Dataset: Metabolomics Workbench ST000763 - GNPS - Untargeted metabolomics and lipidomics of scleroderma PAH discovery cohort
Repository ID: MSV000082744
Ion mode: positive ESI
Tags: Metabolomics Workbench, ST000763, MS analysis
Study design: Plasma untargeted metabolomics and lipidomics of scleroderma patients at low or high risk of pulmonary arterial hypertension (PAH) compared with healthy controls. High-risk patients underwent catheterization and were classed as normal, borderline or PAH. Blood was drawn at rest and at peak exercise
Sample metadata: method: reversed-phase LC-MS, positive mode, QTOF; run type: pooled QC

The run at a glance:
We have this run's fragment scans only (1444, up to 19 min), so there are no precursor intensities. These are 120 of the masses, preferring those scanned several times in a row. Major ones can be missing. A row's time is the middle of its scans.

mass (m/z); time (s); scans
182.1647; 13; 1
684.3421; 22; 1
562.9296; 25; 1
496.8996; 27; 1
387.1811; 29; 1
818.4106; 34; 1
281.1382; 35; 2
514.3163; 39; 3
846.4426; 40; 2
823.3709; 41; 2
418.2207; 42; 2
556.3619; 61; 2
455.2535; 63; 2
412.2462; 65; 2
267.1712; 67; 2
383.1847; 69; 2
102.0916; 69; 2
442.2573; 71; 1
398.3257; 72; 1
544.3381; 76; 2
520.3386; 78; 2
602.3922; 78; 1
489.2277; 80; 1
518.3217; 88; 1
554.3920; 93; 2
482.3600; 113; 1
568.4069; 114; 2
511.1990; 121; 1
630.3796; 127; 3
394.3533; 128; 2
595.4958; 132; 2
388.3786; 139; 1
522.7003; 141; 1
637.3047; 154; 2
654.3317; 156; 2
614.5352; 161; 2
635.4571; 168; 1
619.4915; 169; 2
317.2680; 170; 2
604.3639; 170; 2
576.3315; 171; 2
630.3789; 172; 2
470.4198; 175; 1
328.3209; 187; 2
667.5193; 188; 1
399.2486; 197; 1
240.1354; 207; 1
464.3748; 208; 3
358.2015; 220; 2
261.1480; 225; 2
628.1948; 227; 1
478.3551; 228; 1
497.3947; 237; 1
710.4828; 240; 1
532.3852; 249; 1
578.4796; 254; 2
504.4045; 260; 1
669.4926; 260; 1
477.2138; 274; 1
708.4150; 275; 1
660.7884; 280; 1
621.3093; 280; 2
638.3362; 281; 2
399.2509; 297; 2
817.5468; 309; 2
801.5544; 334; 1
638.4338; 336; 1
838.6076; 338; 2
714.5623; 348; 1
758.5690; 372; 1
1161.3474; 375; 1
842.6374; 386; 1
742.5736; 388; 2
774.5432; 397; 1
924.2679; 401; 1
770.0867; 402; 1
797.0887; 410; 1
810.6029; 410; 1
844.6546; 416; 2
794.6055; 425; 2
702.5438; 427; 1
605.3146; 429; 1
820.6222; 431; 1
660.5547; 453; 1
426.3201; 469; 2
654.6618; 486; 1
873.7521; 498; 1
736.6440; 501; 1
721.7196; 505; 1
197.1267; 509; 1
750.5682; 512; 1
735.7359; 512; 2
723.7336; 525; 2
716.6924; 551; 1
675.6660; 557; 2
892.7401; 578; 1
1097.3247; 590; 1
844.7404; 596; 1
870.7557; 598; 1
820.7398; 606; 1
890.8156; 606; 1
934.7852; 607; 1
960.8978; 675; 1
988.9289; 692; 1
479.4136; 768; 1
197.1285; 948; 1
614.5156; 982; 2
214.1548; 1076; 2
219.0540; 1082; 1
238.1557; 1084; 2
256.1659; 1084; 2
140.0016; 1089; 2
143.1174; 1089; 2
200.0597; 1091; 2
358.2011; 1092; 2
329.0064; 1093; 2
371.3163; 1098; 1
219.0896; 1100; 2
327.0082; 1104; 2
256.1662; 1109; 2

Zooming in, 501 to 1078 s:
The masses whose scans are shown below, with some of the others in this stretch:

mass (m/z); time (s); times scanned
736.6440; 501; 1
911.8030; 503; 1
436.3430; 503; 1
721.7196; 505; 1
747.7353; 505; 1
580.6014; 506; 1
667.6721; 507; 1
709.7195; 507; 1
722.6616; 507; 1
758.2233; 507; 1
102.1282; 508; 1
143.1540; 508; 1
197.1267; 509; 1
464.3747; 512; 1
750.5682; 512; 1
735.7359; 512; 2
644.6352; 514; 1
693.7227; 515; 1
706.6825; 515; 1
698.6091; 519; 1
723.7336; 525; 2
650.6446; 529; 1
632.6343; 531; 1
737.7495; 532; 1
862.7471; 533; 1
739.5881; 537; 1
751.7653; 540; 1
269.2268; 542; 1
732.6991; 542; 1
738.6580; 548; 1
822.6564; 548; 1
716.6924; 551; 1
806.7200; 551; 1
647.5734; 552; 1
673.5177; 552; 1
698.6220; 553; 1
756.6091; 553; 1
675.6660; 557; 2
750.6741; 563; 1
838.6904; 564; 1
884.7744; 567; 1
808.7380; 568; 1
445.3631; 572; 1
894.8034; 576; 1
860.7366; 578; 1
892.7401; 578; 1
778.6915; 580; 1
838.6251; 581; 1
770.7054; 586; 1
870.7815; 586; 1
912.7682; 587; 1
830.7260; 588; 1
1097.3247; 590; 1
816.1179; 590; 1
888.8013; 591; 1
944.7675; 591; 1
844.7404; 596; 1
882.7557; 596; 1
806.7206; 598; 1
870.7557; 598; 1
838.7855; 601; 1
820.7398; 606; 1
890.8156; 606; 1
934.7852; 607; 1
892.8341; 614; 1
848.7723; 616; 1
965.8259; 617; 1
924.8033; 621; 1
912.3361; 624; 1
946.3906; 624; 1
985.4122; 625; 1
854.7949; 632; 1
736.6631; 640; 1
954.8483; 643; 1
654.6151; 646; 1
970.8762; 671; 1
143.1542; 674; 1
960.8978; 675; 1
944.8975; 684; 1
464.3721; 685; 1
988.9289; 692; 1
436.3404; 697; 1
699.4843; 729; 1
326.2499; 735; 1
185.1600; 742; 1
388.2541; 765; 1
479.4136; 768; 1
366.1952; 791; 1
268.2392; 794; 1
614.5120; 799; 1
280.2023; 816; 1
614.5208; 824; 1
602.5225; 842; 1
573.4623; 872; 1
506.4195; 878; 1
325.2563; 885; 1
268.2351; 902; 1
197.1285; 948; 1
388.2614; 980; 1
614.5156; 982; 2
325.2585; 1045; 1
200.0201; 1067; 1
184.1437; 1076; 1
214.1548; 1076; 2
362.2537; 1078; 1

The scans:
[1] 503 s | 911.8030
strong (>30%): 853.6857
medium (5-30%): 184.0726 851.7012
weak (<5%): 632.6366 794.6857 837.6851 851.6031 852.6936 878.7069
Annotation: Ion formula probably C54H107N2O8+. A better scan would help confirm this.

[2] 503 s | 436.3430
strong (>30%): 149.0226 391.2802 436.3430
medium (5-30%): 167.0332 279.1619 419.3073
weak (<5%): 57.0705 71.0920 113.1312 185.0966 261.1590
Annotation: Composition C26H46NO4+; not identified further. A better scan would help confirm this.

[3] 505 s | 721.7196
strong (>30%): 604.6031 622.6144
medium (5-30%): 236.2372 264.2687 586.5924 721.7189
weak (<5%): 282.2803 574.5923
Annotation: Candidate ion formulas, none certain: C46H93N2O3+, score 0.23.

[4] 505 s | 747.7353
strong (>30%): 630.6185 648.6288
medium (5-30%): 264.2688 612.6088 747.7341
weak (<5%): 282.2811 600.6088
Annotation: Tentatively the lipid Cer 48:3;O2 (C48H91NO3, [M+NH4]+).
Peaks:
264.2688 C18H34N+
630.6185 C42H80NO2+
648.6288 C42H82NO3+ (C6H13N lost)
747.7341 C48H95N2O3+ precursor

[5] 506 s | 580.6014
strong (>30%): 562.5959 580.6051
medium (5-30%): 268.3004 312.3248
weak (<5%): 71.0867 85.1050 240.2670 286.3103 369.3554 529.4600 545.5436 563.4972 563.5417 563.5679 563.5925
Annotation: Likely formula C38H77NO2 ([M+H]+, ion C38H78NO2+).
Peaks:
240.2670 C16H34N+
268.3004 C18H38N+
286.3103 C18H40NO+
312.3248 C20H42NO+
562.5959 C38H76NO+ (H2O lost)
580.6051 C38H78NO2+ precursor
Chance of each structure for C38H77NO2 [M+H]+:
N-[(2S,3R)-3-hydroxyoctadecan-2-yl]icosanamide, CCCCCCCCCCCCCCCCCCCC(=O)NC(C)C(O)CCCCCCCCCCCCCCC: 0.29
N-(1-hydroxyoctadecan-2-yl)icosanamide, CCCCCCCCCCCCCCCCCCCC(=O)NC(CO)CCCCCCCCCCCCCCCC: 0.10
other: 0.61

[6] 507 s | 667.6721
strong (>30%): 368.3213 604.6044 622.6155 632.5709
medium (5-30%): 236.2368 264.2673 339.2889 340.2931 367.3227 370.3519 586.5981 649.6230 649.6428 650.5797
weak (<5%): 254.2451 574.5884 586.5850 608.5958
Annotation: Ion formula probably C42H87N2O3+. This ion alone may not settle the call.

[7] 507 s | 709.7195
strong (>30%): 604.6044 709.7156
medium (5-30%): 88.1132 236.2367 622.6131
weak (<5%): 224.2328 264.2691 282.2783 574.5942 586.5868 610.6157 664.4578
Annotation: Candidate ion formulas, none certain: C45H93N2O3+, score 0.25. By mass alone: 88.1132 C5H14N+.

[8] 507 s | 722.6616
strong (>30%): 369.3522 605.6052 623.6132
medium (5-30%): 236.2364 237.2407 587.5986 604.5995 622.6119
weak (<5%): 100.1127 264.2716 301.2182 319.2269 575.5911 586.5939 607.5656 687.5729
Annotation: Ion formula probably C45H88NO5+.
Peaks:
236.2364 C16H30N+
319.2269 C20H31O3+
369.3522 C27H45+
604.5995 C40H78NO2+
605.6052 C44H77+
622.6119 C40H80NO3+
623.6132 C44H79O+

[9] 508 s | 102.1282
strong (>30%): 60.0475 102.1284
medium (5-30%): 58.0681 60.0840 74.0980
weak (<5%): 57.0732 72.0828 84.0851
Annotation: Ion formula probably C6H16N+.

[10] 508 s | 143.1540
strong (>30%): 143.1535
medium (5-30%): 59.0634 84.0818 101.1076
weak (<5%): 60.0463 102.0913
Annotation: Likely formula C8H18N2 ([M+H]+, ion C8H19N2+). Likely class: Organonitrogen compounds.
Peaks:
84.0818 C5H10N+ (C3H9N lost)
101.1076 C5H13N2+ (C3H6 lost)
143.1535 C8H19N2+ precursor
Chance of each structure for C8H18N2 [M+H]+:
N,N'-di(propan-2-yl)ethene-1,2-diamine, CC(C)NC=CNC(C)C: 0.06
N,N'-di(propan-2-yl)ethanimidamide, CC(=NC(C)C)NC(C)C: 0.06
other: 0.88

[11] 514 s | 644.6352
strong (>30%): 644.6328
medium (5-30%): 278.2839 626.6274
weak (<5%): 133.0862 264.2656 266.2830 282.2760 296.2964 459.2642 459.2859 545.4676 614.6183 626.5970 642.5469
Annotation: Likely formula C43H83NO3 ([M+H-H2O]+, ion C43H82NO2+). Likely class: Sphingolipids.
Peaks:
266.2830 C18H36N+
278.2839 C19H36N+
296.2964 C19H38NO+
626.6274 C43H80NO+ (H2O lost)
644.6328 C43H82NO2+ precursor

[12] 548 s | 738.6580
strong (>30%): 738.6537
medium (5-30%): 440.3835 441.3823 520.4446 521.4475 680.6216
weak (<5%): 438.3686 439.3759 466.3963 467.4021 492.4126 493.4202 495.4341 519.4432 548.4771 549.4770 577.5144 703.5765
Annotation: Level 4: C45H88NO6+.
Peaks:
439.3759 C27H51O4+
680.6216 C42H82NO5+ (C3H6O lost)
738.6537 C45H88NO6+ precursor

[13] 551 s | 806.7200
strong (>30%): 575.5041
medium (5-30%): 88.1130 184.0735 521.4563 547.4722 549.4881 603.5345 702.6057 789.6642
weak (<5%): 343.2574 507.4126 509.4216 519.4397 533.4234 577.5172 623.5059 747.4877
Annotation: Likely formula C50H92O6 ([M+NH4]+, ion C50H96NO6+). Likely class: Glycerolipids.
Peaks:
521.4563 C33H61O4+
547.4722 C35H63O4+
549.4881 C35H65O4+
575.5041 C37H67O4+
603.5345 C39H71O4+

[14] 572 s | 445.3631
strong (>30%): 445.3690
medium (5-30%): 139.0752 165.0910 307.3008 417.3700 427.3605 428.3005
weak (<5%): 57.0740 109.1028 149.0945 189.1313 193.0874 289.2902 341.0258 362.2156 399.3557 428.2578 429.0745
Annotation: Losses from the precursor: CO to 417.3700, CH2O2 to 399.3557.

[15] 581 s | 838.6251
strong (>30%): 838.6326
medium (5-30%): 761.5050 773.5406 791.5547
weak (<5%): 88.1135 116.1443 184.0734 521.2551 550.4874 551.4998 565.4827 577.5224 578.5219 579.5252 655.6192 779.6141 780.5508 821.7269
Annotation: By mass alone: 116.1443 C7H18N+, 88.1135 C5H14N+.

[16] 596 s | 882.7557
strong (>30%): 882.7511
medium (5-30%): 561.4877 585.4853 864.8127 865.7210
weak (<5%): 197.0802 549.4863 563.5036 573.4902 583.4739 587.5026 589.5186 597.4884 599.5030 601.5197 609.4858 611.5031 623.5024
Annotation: Composition C56H100NO6+; not identified further. Likely class: Glycerolipids.
Peaks:
197.0802 C10H13O4+
549.4863 C35H65O4+
561.4877 C36H65O4+
563.5036 C36H67O4+
573.4902 C37H65O4+
583.4739 C38H63O4+
585.4853 C38H65O4+
587.5026 C38H67O4+
589.5186 C38H69O4+
597.4884 C39H65O4+
599.5030 C39H67O4+
601.5197 C39H69O4+
609.4858 C40H65O4+
611.5031 C40H67O4+
623.5024 C41H67O4+
882.7511 C56H100NO6+ precursor

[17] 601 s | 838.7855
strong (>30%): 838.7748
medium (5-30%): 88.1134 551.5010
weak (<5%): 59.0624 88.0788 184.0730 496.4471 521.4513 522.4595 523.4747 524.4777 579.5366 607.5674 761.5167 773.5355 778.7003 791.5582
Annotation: Composition C52H104NO6+; not identified further. Likely class: Glycerolipids.
Peaks:
523.4747 C33H63O4+
551.5010 C35H67O4+
579.5366 C37H71O4+
607.5674 C39H75O4+

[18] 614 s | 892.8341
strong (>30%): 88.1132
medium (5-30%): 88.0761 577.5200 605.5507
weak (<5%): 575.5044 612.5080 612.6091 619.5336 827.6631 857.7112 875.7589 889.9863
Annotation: Composition C56H110NO6+; not identified further. Likely class: Glycerolipids.
Peaks:
577.5200 C37H69O4+
605.5507 C39H73O4+

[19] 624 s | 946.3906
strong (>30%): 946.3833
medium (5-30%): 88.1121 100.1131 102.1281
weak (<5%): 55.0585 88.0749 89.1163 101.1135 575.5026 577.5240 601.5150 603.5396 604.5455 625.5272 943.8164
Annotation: By mass alone: 102.1281 C6H16N+, 100.1131 C6H14N+, 88.1121 C5H14N+, 88.0749 C4H10NO+.

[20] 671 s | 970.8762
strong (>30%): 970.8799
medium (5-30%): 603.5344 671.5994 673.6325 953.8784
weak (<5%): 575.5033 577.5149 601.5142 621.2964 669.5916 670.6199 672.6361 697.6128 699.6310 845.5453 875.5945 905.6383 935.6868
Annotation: Precursor ion composition C62H116NO6+; no structure assigned.
Peaks:
575.5033 C37H67O4+
603.5344 C39H71O4+
671.5994 C44H79O4+
673.6325 C41H85O6+
697.6128 C46H81O4+
699.6310 C46H83O4+
970.8799 C62H116NO6+ precursor

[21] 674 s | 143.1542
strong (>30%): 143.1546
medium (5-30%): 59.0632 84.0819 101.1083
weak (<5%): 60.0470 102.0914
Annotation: Likely formula C8H18N2 ([M+H]+, ion C8H19N2+). Likely class: Organonitrogen compounds.
Peaks:
84.0819 C5H10N+ (C3H9N lost)
101.1083 C5H13N2+ (C3H6 lost)
143.1546 C8H19N2+ precursor
Chance of each structure for C8H18N2 [M+H]+:
N,N'-di(propan-2-yl)ethene-1,2-diamine, CC(C)NC=CNC(C)C: 0.06
N,N'-di(propan-2-yl)ethanimidamide, CC(=NC(C)C)NC(C)C: 0.06
other: 0.88

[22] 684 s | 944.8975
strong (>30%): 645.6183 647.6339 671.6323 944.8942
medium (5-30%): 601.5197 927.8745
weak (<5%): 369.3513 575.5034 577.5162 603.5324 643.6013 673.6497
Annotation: Ion formula probably C61H118NO5+.
Peaks:
575.5034 C37H67O4+
645.6183 C43H81O3+
647.6339 C43H83O3+
671.6323 C45H83O3+
673.6497 C45H85O3+
927.8745 C61H115O5+ (NH3 lost)
944.8942 C61H118NO5+ precursor

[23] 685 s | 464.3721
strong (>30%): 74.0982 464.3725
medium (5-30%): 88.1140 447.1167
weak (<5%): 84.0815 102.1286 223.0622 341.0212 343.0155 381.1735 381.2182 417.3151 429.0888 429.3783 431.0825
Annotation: Ion formula probably C28H50NO4+. A better scan would help confirm this.

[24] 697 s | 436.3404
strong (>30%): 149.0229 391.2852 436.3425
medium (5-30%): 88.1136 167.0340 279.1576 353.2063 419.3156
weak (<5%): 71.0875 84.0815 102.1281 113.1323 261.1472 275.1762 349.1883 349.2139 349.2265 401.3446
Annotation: Ion formula probably C26H46NO4+.
Peaks:
149.0229 C8H5O3+
167.0340 C8H7O4+
279.1576 C16H23O4+
391.2852 C24H39O4+ (C2H7N lost)
419.3156 C26H43O4+ (NH3 lost)
436.3425 C26H46NO4+ precursor

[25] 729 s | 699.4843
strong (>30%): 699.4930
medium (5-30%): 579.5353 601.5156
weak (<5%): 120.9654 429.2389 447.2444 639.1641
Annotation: Candidate ion formulas, none certain: C39H73O6P2+, score 0.12.

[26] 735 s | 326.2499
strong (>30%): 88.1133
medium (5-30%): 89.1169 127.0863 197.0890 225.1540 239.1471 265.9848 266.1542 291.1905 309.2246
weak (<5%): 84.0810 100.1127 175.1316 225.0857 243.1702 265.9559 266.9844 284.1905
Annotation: Candidate ion formulas, none certain: C22H32NO+, score 0.08. Losses from the precursor: NH3 to 309.2246. By mass alone: 88.1133 C5H14N+.

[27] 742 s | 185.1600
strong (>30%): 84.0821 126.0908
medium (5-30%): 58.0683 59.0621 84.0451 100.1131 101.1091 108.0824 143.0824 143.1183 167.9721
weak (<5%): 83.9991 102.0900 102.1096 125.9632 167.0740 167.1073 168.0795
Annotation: Not annotated.

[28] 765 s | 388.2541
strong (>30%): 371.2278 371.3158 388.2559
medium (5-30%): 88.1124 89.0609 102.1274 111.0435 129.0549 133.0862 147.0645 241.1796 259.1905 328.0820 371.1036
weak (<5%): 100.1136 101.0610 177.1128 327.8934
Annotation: Ion formula probably C16H38NO9+.
Peaks:
89.0609 C4H9O2+
101.0610 C5H9O2+
111.0435 C6H7O2+
129.0549 C6H9O3+
133.0862 C6H13O3+
147.0645 C6H11O4+
177.1128 C8H17O4+
241.1796 C14H25O3+
259.1905 C14H27O4+
371.2278 C16H35O9+ (NH3 lost)
388.2559 C16H38NO9+ precursor

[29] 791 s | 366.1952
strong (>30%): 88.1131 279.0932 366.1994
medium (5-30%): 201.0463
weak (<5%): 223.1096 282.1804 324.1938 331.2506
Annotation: Candidate ion formulas, none certain: C25H24N3+, score 0.14. By mass alone: 88.1131 C5H14N+.

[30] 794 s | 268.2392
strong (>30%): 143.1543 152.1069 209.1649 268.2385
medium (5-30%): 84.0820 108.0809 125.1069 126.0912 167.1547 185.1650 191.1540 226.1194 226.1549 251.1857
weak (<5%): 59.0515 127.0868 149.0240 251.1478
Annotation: Candidate ion formulas, none certain: C15H30N3O+, score 0.20. Losses from the precursor: C3H9N to 209.1649. By mass alone: 167.1547 C10H19N2+, 143.1543 C8H19N2+, 108.0809 C7H10N+, 84.0820 C5H10N+.

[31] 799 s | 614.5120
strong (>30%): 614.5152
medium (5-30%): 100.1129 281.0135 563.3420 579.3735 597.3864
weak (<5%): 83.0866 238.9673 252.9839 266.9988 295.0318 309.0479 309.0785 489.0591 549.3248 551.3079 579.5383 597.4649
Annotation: By mass alone: 100.1129 C6H14N+, 83.0866 C6H11+.

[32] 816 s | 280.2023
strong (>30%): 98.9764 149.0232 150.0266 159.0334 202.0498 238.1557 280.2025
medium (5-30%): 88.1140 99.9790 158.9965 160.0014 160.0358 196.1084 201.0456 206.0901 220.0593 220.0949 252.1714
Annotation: Losses from the precursor: C2H4 to 252.1714, C3H6 to 238.1557.

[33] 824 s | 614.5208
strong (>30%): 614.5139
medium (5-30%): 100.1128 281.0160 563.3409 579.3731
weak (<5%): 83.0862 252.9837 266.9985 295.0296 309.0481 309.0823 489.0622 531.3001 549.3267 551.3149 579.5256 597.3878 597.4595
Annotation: By mass alone: 100.1128 C6H14N+, 83.0862 C6H11+.

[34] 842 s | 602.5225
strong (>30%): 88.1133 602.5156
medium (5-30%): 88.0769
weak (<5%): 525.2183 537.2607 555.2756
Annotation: By mass alone: 88.1133 C5H14N+, 88.0769 C4H10NO+.

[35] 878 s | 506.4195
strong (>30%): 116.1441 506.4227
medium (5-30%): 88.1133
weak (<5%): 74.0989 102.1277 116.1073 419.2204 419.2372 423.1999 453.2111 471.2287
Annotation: Candidate ion formulas, none certain: C31H56NO4+, score 0.64. Assuming C31H56NO4+: fragments: 116.1441 C7H18N+, 88.1133 C5H14N+.

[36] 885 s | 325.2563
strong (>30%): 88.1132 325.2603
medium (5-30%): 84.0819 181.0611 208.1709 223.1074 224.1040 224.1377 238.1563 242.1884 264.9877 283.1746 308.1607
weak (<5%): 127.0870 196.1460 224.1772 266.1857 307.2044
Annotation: By mass alone: 88.1132 C5H14N+, 84.0819 C5H10N+.

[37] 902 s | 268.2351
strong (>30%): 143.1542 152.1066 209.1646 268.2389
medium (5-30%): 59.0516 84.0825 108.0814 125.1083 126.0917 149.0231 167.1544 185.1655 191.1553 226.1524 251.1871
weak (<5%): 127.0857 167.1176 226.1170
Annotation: By mass alone: 143.1542 C8H19N2+.

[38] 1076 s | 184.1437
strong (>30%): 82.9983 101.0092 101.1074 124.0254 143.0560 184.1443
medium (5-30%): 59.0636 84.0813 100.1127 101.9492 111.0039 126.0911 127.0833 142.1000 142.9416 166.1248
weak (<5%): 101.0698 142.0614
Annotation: Ion formula probably C9H18N3O+. This ion alone may not settle the call.

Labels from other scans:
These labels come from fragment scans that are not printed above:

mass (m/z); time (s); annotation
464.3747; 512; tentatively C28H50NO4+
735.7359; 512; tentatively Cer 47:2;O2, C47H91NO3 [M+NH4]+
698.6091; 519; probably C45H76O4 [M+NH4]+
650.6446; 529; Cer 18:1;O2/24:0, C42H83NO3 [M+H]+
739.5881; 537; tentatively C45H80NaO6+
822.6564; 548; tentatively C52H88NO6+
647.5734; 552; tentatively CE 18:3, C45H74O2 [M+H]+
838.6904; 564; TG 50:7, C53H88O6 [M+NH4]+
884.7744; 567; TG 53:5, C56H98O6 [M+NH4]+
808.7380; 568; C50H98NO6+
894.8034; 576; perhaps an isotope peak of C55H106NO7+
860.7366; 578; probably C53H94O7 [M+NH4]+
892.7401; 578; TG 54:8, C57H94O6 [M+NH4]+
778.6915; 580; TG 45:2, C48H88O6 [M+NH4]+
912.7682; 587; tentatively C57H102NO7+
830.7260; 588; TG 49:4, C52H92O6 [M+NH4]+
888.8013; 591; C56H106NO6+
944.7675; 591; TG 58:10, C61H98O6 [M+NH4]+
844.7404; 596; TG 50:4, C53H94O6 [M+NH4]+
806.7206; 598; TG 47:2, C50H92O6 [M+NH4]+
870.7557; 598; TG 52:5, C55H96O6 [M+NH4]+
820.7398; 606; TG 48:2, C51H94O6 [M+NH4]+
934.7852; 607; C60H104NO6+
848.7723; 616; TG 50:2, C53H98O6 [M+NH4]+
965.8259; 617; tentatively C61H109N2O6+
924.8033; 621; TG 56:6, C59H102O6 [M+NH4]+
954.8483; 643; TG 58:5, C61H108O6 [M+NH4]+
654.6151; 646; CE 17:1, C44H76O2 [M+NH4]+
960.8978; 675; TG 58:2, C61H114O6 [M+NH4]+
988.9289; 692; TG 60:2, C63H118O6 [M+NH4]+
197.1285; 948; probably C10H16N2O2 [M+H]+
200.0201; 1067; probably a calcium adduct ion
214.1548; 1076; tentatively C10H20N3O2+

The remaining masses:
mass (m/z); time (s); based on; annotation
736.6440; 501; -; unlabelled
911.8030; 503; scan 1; tentatively C54H107N2O8+
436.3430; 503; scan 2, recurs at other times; probably C26H46NO4+ (perhaps background, or a peak's tail)
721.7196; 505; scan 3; unlabelled
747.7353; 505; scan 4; tentatively Cer 48:3;O2, C48H91NO3 [M+NH4]+
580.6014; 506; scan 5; probably C38H77NO2 [M+H]+
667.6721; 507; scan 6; tentatively C42H87N2O3+
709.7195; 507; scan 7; unlabelled
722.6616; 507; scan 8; tentatively C45H88NO5+
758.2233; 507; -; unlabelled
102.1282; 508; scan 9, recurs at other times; tentatively C6H16N+ (perhaps background, or a peak's tail)
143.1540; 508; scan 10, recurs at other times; probably C8H18N2 [M+H]+ (perhaps background, or a peak's tail)
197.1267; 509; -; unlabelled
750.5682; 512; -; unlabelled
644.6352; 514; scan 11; probably C43H83NO3 [M+H-H2O]+
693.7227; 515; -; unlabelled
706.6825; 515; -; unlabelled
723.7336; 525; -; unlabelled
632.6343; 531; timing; probably [M+H-H2O]+ of the molecule that gives 650.6446 (Cer 18:1;O2/24:0)
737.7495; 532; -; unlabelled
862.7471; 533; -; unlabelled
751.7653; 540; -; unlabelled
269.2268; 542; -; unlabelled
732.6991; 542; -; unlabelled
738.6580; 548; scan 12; C45H88NO6+
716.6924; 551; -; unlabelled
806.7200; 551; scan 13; probably C50H92O6 [M+NH4]+
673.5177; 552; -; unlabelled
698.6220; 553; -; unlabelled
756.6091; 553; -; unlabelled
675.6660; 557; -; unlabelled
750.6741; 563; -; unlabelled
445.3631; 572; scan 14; unlabelled
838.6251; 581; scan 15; unlabelled
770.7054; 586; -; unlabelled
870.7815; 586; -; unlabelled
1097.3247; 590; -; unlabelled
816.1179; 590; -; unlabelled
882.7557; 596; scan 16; C56H100NO6+
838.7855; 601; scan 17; C52H104NO6+
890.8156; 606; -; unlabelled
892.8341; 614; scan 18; C56H110NO6+
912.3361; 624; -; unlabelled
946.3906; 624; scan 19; unlabelled
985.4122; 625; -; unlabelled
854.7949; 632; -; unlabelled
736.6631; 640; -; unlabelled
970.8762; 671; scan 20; C62H116NO6+
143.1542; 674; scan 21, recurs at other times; probably C8H18N2 [M+H]+ (perhaps background, or a peak's tail)
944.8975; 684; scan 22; tentatively C61H118NO5+
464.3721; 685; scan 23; tentatively C28H50NO4+
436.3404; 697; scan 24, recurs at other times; tentatively C26H46NO4+ (perhaps background, or a peak's tail)
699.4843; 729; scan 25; unlabelled
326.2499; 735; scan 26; unlabelled
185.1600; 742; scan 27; unlabelled
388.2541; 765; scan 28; tentatively C16H38NO9+
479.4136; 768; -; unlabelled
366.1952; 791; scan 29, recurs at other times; unlabelled (perhaps background, or a peak's tail)
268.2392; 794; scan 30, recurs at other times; unlabelled (perhaps background, or a peak's tail)
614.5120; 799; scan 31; unlabelled
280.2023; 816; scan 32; unlabelled
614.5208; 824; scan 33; unlabelled
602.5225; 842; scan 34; unlabelled
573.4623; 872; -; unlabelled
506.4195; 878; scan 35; unlabelled
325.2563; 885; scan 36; unlabelled
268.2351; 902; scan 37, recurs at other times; unlabelled (perhaps background, or a peak's tail)
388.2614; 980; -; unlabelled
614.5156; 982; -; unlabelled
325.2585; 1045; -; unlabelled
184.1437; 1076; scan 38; tentatively C9H18N3O+
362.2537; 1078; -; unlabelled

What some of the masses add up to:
- At 529 s, 2 masses probably come from one molecule, Cer 18:1;O2/24:0 (C42H83NO3): 650.6446 [M+H]+ and 632.6343 [M+H-H2O]+.